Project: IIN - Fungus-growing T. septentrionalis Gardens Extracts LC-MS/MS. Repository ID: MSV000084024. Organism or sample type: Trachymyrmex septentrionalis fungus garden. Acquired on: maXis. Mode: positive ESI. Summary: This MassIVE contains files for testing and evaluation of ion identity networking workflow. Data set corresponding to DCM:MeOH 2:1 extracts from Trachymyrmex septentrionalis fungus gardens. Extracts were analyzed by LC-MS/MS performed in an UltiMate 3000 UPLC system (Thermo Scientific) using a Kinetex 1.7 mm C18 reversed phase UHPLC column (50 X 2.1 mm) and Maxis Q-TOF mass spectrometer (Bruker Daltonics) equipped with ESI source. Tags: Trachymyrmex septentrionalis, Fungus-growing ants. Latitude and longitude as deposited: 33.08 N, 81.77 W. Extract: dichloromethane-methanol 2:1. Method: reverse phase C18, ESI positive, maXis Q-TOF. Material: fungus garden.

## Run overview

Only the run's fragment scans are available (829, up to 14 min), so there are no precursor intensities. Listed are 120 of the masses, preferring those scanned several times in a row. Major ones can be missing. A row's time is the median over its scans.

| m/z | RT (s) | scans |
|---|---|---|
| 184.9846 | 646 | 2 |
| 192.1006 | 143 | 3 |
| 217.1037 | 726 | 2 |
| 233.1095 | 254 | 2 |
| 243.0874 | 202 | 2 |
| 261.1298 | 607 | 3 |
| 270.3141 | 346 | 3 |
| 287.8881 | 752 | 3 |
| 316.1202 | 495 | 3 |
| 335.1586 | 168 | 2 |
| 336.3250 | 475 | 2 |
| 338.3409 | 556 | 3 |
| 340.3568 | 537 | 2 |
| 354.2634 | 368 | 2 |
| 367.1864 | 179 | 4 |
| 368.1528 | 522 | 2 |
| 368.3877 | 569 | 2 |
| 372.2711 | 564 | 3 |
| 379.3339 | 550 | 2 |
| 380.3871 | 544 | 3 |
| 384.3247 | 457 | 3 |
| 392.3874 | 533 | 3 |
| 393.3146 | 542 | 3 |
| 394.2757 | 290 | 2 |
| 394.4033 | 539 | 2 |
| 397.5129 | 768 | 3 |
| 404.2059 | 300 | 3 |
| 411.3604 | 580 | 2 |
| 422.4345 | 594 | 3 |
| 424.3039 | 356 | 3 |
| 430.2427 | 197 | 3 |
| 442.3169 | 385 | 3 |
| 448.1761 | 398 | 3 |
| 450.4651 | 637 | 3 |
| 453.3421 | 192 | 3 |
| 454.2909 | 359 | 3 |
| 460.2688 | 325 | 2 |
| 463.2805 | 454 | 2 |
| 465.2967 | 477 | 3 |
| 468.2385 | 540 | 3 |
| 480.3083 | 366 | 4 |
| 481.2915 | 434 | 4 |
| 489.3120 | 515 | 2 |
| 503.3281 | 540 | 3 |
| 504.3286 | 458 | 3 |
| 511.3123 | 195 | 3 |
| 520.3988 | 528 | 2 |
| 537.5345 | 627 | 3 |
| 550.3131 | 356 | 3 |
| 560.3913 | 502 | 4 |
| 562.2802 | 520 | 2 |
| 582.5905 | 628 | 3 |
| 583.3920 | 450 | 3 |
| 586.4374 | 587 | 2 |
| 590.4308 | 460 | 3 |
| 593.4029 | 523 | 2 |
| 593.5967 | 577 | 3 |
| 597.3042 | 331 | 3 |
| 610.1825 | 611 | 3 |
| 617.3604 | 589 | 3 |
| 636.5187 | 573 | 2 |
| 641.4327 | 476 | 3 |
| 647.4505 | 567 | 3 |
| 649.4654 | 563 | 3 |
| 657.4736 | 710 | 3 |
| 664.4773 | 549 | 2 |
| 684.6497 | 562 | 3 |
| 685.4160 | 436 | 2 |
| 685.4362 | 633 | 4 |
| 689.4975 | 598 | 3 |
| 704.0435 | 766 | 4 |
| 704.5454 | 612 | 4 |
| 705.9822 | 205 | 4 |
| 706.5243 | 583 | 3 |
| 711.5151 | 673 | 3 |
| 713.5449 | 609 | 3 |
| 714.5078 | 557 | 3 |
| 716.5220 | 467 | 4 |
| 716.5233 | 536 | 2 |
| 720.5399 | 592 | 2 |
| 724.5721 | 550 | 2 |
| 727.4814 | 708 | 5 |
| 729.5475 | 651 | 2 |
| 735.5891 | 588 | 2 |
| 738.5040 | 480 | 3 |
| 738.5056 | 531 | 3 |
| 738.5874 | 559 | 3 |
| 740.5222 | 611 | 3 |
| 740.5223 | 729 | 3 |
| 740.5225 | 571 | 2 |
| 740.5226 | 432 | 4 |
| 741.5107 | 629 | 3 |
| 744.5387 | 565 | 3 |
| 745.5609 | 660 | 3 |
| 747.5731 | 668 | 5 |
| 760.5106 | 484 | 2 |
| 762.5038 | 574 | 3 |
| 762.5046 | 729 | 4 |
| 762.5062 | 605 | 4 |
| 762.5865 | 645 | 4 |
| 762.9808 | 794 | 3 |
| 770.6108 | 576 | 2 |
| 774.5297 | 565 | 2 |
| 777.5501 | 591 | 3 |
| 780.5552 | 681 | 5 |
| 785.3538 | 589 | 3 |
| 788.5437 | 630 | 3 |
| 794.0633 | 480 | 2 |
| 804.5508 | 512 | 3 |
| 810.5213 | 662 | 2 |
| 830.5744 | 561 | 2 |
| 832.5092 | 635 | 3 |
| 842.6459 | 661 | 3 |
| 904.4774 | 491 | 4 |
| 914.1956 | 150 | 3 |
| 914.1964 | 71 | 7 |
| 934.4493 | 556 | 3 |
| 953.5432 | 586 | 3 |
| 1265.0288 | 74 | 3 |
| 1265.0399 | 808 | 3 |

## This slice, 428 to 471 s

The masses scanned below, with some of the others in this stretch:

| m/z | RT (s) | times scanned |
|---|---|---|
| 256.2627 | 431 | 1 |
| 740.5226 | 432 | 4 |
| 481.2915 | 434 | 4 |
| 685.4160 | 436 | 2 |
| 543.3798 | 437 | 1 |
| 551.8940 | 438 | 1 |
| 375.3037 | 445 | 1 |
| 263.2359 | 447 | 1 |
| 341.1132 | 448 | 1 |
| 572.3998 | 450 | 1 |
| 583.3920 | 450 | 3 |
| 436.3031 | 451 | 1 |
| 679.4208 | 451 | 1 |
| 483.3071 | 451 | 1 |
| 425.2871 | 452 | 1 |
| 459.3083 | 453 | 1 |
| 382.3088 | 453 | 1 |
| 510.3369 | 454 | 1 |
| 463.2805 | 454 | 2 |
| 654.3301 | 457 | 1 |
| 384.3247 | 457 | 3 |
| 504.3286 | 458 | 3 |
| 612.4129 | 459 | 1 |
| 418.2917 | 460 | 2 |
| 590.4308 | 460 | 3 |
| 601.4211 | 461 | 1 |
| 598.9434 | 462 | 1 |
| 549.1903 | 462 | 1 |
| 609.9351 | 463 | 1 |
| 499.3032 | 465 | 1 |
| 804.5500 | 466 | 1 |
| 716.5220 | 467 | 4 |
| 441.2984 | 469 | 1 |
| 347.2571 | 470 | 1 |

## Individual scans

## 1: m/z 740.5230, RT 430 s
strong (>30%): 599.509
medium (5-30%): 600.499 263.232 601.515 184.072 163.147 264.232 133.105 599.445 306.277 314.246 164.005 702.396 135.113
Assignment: The ion is C41H75NO8P+.

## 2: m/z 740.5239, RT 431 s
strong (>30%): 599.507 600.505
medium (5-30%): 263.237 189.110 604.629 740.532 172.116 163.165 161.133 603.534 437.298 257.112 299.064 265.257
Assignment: The ion is C41H75NO8P+. Estimated probability 0.98. Likely class: Glycerophospholipids.
Peak formulas, by exact mass: m/z 161.133 C12H17+ | m/z 189.110 C9H17O4+ | m/z 257.112 C9H22O6P+ | m/z 263.237 C18H31O+ | m/z 599.507 C39H67O4+ loss of C2H8NO4P | m/z 603.534 C39H71O4+ loss of C2H4NO4P

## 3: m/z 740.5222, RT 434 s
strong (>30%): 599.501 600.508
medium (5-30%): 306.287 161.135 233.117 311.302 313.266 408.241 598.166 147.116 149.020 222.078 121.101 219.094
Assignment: PE 36:4, C41H74NO8P, [M+H]+; phosphatidylethanolamine by its class-specific fragments.
Peak formulas, by exact mass: m/z 121.101 C9H13+ | m/z 147.116 C11H15+ | m/z 233.117 C14H17O3+ | m/z 599.501 C39H67O4+ loss of C2H8NO4P | m/z 600.508 C35H71NO4P+ loss of C6H4O4

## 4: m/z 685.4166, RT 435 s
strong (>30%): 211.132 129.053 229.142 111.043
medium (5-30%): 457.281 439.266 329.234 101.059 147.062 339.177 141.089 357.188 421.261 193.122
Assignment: Tentative composition C36H61O12+. Estimated probability 0.77.
Peak formulas, by exact mass: m/z 101.059 C5H9O2+ | m/z 129.053 C6H9O3+ | m/z 193.122 C12H17O2+ | m/z 211.132 C12H19O3+ | m/z 229.142 C12H21O4+ | m/z 329.234 C18H33O5+ | m/z 339.177 C25H23O+ | m/z 421.261 C24H37O6+ | m/z 439.266 C24H39O7+ | m/z 457.281 C24H41O8+
Possible structures for C36H60O12 [M+H]+ (probability): 0.13 O=C1CCCCC(=O)OCCCCCCOC(=O)CCCCC(=O)OCCCCCCOC(=O)CCCCC(=O)OCCCCCCO1 (in silico) | 0.87 none of these

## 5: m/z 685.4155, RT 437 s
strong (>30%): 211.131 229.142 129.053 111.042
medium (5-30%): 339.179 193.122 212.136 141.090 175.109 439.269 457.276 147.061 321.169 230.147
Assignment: Tentative composition C36H61O12+. Estimated probability 0.77.
Peak formulas, by exact mass: m/z 141.090 C8H13O2+ | m/z 193.122 C12H17O2+ | m/z 211.131 C12H19O3+ | m/z 229.142 C12H21O4+ | m/z 321.169 C18H25O5+ | m/z 339.179 C18H27O6+ | m/z 439.269 C24H39O7+ | m/z 457.276 C24H41O8+
Possible structures for C36H60O12 [M+H]+ (probability): 0.13 O=C1CCCCC(=O)OCCCCCCOC(=O)CCCCC(=O)OCCCCCCOC(=O)CCCCC(=O)OCCCCCCO1 (in silico) | 0.87 none of these

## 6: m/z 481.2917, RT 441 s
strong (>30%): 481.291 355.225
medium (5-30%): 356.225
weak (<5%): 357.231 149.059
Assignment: Ion C28H42NaO5+, likely [M+Na]+ of C28H42O5; structure open. This scan alone may not settle the call. Estimated probability 0.74.
Possible structures for C28H42O5 [M+Na]+ (probability): 0.29 Chaxine B, CC(C)C(C)C=CC(C)C1CCC2C(=CC(=O)OC3(C)CCC(O)CC3=O)C(=O)CCC21C | 0.71 none of these

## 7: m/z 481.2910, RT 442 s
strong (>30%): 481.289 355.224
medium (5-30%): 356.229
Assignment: Ion C28H42NaO5+, likely [M+Na]+ of C28H42O5; structure open. Estimated probability 0.78.

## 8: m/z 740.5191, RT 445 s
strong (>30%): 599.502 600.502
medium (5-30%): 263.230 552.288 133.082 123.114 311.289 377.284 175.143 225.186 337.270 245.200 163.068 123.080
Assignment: Fragments are those of a phosphatidylethanolamine. Mass fits PE 36:4, C41H74NO8P, as [M+H]+.
Peak formulas, by exact mass: m/z 123.080 C8H11O+ | m/z 225.186 C14H25O2+ | m/z 599.502 C39H67O4+ loss of C2H8NO4P | m/z 600.502 C38H66NO4+ loss of C3H9O4P

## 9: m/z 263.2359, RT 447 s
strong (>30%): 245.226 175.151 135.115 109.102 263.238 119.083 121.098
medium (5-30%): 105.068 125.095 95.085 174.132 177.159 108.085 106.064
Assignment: The ion is C18H31O+. Much of the strong signal is not assigned to this ion.

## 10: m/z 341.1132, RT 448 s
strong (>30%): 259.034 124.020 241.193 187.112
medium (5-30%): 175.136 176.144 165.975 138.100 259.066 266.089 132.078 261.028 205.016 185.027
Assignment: Tentative composition C19H21N2S2+. This scan alone may not settle the call.

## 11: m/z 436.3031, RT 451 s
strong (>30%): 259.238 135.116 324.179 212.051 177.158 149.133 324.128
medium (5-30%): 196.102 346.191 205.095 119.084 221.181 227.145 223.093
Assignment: Low-mass fragments fit 149.133 C11H17+. No formula scored well. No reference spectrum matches.

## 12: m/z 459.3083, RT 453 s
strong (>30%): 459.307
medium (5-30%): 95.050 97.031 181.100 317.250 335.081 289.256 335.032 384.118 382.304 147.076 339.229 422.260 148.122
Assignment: Tentative composition C28H43O5+. This scan alone may not settle the call.

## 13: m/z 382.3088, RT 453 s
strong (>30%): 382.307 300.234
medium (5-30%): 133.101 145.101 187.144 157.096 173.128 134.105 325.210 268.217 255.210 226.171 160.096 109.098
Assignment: Tentative composition C26H40NO+. Estimated probability 0.60.
Peak formulas, by exact mass: m/z 133.101 C10H13+ | m/z 145.101 C11H13+ | m/z 255.210 C19H27+ loss of C7H13NO | m/z 300.234 C20H30NO+ loss of C6H10 | m/z 382.307 precursor
Possible structures for C26H39NO [M+H]+ (probability): 0.14 C=C1CC23CCC4C(C)(C(=O)NC5CCCCC5)CCCC4(C)C2=CCC1C3 | 0.86 none of these

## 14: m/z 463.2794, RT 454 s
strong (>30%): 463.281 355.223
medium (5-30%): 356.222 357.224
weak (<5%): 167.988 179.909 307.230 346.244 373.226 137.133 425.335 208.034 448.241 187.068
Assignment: Tentative composition C28H40NaO4+. This scan alone may not settle the call. Estimated probability 0.73.
Peak formulas, by exact mass: m/z 137.133 C10H17+ | m/z 355.223 C21H32NaO3+ loss of C7H8O | m/z 463.281 precursor
Possible structures for C28H40O4 [M+Na]+ (probability): 0.26 Jiangxienone, CC(C)C(C)C=CC(C)C1CCC2C(=CC(=O)OC3(C)CCC=CC3=O)C(=O)CCC21C | 0.74 none of these

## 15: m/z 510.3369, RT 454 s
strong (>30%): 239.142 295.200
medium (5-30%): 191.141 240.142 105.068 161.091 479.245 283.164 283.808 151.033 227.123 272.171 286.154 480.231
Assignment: Tentative composition C35H44NO2+. This scan alone may not settle the call. Much of the strong signal is not assigned to this ion.

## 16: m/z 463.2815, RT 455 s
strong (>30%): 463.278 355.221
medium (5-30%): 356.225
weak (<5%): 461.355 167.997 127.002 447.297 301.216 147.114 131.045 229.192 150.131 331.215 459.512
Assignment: Ion C28H40NaO4+, likely [M+Na]+ of C28H40O4; structure open. Estimated probability 0.75.
Peak formulas, by exact mass: m/z 127.002 C5H3O4+ | m/z 355.221 C21H32NaO3+ loss of C7H8O | m/z 463.278 precursor
Possible structures for C28H40O4 [M+Na]+ (probability): 0.41 Jiangxienone, CC(C)C(C)C=CC(C)C1CCC2C(=CC(=O)OC3(C)CCC=CC3=O)C(=O)CCC21C | 0.59 none of these

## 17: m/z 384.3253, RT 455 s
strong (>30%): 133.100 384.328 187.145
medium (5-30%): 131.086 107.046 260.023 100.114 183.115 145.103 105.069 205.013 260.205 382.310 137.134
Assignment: Tentative composition C26H42NO+.

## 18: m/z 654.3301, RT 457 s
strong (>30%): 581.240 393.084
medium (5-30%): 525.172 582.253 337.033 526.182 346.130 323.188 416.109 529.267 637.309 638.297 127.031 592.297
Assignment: Tentative composition C33H54NO8P2+. This spectrum alone may not be enough to confirm it. Estimated probability 0.64.
Peak formulas, by exact mass: m/z 393.084 C15H23O8P2+ | m/z 581.240 C29H43O8P2+ loss of C4H11N | m/z 592.297 C31H48NO6P2+ loss of C2H6O2 | m/z 637.309 C33H51O8P2+ loss of NH3 | m/z 638.297 C32H50NO8P2+ loss of CH4
Possible structures for C33H50O8P2 [M+NH4]+ (probability): 0.30 CC(C)(C)c1ccc(OP2(=O)OCC3(CO2)COP(=O)(Oc2ccc(C(C)(C)C)cc2C(C)(C)C)OC3)c(C(C)(C)C)c1 | 0.70 none of these

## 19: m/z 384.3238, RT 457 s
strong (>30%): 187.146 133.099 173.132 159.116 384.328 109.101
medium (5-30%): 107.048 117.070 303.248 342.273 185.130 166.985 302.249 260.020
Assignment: Tentative composition C26H42NO+. This scan alone may not settle the call. Much of the strong signal is not assigned to this ion.

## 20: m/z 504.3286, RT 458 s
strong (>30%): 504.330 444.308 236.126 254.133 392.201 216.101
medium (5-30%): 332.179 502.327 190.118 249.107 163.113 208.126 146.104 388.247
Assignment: The ion is C27H47NNaO6+. This scan alone may not settle the call.

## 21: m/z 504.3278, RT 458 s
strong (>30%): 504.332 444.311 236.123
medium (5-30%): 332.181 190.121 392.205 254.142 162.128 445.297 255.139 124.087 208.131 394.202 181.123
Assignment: Ion C27H47NNaO6+, likely [M+Na]+ of C27H47NO6; structure open. This scan alone may not settle the call. Estimated probability 0.88.
Peak formulas, by exact mass: m/z 162.128 C11H16N+ | m/z 181.123 C11H17O2+ | m/z 255.139 C17H19O2+ | m/z 332.181 C17H27NNaO4+ loss of C10H20O2 | m/z 392.205 C19H31NNaO6+ loss of C8H16 | m/z 445.297 C27H41O5+

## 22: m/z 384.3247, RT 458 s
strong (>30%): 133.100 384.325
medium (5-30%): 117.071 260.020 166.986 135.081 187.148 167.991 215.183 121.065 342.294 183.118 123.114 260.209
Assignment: Tentative composition C26H42NO+. This scan alone may not settle the call. Estimated probability 0.85.
Peak formulas, by exact mass: m/z 117.071 C9H9+ | m/z 121.065 C8H9O+ | m/z 133.100 C10H13+ | m/z 135.081 C9H11O+ | m/z 183.118 C14H15+ | m/z 187.148 C14H19+ loss of C12H23NO | m/z 384.325 precursor
Possible structures for C26H41NO [M+H]+ (probability): 0.10 CC1=C(C2CCCCN2)C2(C)CCC3C(C(C)C=C4CC(O)CCC43C)C2C1 | 0.09 CC(=O)C1=CCC2(C)C3CCC4C(C)(C)C(N(C)C)CCC45CC35CCC12C | 0.04 CC(=O)C1CCC2(C)C3CCC4C(=CC3=CCC12C)CCC(N(C)C)C4(C)C | 0.77 none of these

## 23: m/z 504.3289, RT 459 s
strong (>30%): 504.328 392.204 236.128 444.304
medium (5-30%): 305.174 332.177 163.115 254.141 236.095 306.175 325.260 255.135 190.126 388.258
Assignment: The ion is C27H47NNaO6+. This scan alone may not settle the call.

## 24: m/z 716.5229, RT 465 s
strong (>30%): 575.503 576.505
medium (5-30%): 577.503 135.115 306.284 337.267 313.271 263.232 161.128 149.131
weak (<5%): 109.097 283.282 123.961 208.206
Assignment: Fragments are those of a phosphatidylethanolamine. Mass fits PE 34:2, C39H74NO8P, as [M+H]+.
Peak formulas, by exact mass: m/z 149.131 C11H17+ | m/z 208.206 C14H26N+ | m/z 313.271 C19H37O3+ | m/z 575.503 C37H67O4+ loss of C2H8NO4P

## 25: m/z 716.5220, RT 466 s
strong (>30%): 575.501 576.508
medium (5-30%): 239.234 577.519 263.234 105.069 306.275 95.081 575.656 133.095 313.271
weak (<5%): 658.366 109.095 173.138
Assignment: phosphatidylethanolamine; PE 34:2; C39H74NO8P; [M+H]+. Sum composition; the individual chains are not resolved.
Peak formulas, by exact mass: m/z 105.069 C8H9+ | m/z 313.271 C19H37O3+ | m/z 575.501 C37H67O4+ loss of C2H8NO4P | m/z 576.508 C33H71NO4P+ loss of C6H4O4 | m/z 577.519 C37H69O4+ loss of C2H6NO4P

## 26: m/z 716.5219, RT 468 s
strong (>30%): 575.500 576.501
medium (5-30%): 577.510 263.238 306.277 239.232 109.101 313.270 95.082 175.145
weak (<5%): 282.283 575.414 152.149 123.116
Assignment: Fragments are those of a phosphatidylethanolamine. Mass fits PE 34:2, C39H74NO8P, as [M+H]+.
Peak formulas, by exact mass: m/z 109.101 C8H13+ | m/z 263.238 C18H31O+ | m/z 306.277 C20H36NO+ | m/z 575.500 C37H67O4+ loss of C2H8NO4P

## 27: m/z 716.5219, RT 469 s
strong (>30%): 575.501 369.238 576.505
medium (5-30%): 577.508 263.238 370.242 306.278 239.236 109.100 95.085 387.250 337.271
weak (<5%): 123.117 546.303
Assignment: Fragments are those of a phosphatidylethanolamine. Mass fits PE 34:2, C39H74NO8P, as [M+H]+. Only the total of carbons and double bonds is known.
Peak formulas, by exact mass: m/z 95.085 C7H11+ | m/z 109.100 C8H13+ | m/z 123.117 C9H15+ | m/z 239.236 C16H31O+ | m/z 263.238 C18H31O+ | m/z 306.278 C20H36NO+ | m/z 337.271 C21H37O3+ | m/z 369.238 C17H38O6P+ | m/z 575.501 C37H67O4+ loss of C2H8NO4P

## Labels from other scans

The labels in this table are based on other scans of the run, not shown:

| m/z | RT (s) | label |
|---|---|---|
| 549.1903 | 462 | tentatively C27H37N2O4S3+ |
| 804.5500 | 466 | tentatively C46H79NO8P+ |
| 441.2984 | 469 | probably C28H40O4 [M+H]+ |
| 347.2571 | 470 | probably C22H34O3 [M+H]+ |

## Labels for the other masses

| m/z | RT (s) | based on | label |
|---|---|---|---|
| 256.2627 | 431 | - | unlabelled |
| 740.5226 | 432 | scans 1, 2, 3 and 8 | PE 36:4, C41H74NO8P [M+H]+ |
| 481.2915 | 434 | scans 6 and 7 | probably C28H42O5 [M+Na]+ |
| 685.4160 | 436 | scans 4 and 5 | tentatively C36H61O12+ |
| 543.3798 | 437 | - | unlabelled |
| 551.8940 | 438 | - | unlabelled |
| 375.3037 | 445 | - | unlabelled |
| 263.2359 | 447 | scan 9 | probably C18H31O+ (the spectrum may be mixed) |
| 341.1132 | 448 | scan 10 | tentatively C19H21N2S2+ |
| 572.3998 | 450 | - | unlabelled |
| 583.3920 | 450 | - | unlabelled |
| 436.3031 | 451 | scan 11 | unlabelled |
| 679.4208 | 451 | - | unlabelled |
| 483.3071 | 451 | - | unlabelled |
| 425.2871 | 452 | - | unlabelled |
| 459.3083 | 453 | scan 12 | tentatively C28H43O5+ |
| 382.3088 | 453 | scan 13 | tentatively C26H40NO+ |
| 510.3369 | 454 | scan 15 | tentatively C35H44NO2+ (the spectrum may be mixed) |
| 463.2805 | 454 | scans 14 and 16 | probably C28H40O4 [M+Na]+ |
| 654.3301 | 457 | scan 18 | tentatively C33H54NO8P2+ |
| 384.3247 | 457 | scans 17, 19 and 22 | tentatively C26H42NO+ |
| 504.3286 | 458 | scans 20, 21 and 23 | probably C27H47NO6 [M+Na]+ |
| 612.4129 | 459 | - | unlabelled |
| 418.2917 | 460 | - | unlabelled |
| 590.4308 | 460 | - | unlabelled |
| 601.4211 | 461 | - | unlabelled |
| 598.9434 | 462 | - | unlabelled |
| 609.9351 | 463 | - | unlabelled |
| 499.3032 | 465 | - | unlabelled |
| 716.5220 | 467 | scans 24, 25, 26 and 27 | PE 34:2, C39H74NO8P [M+H]+ |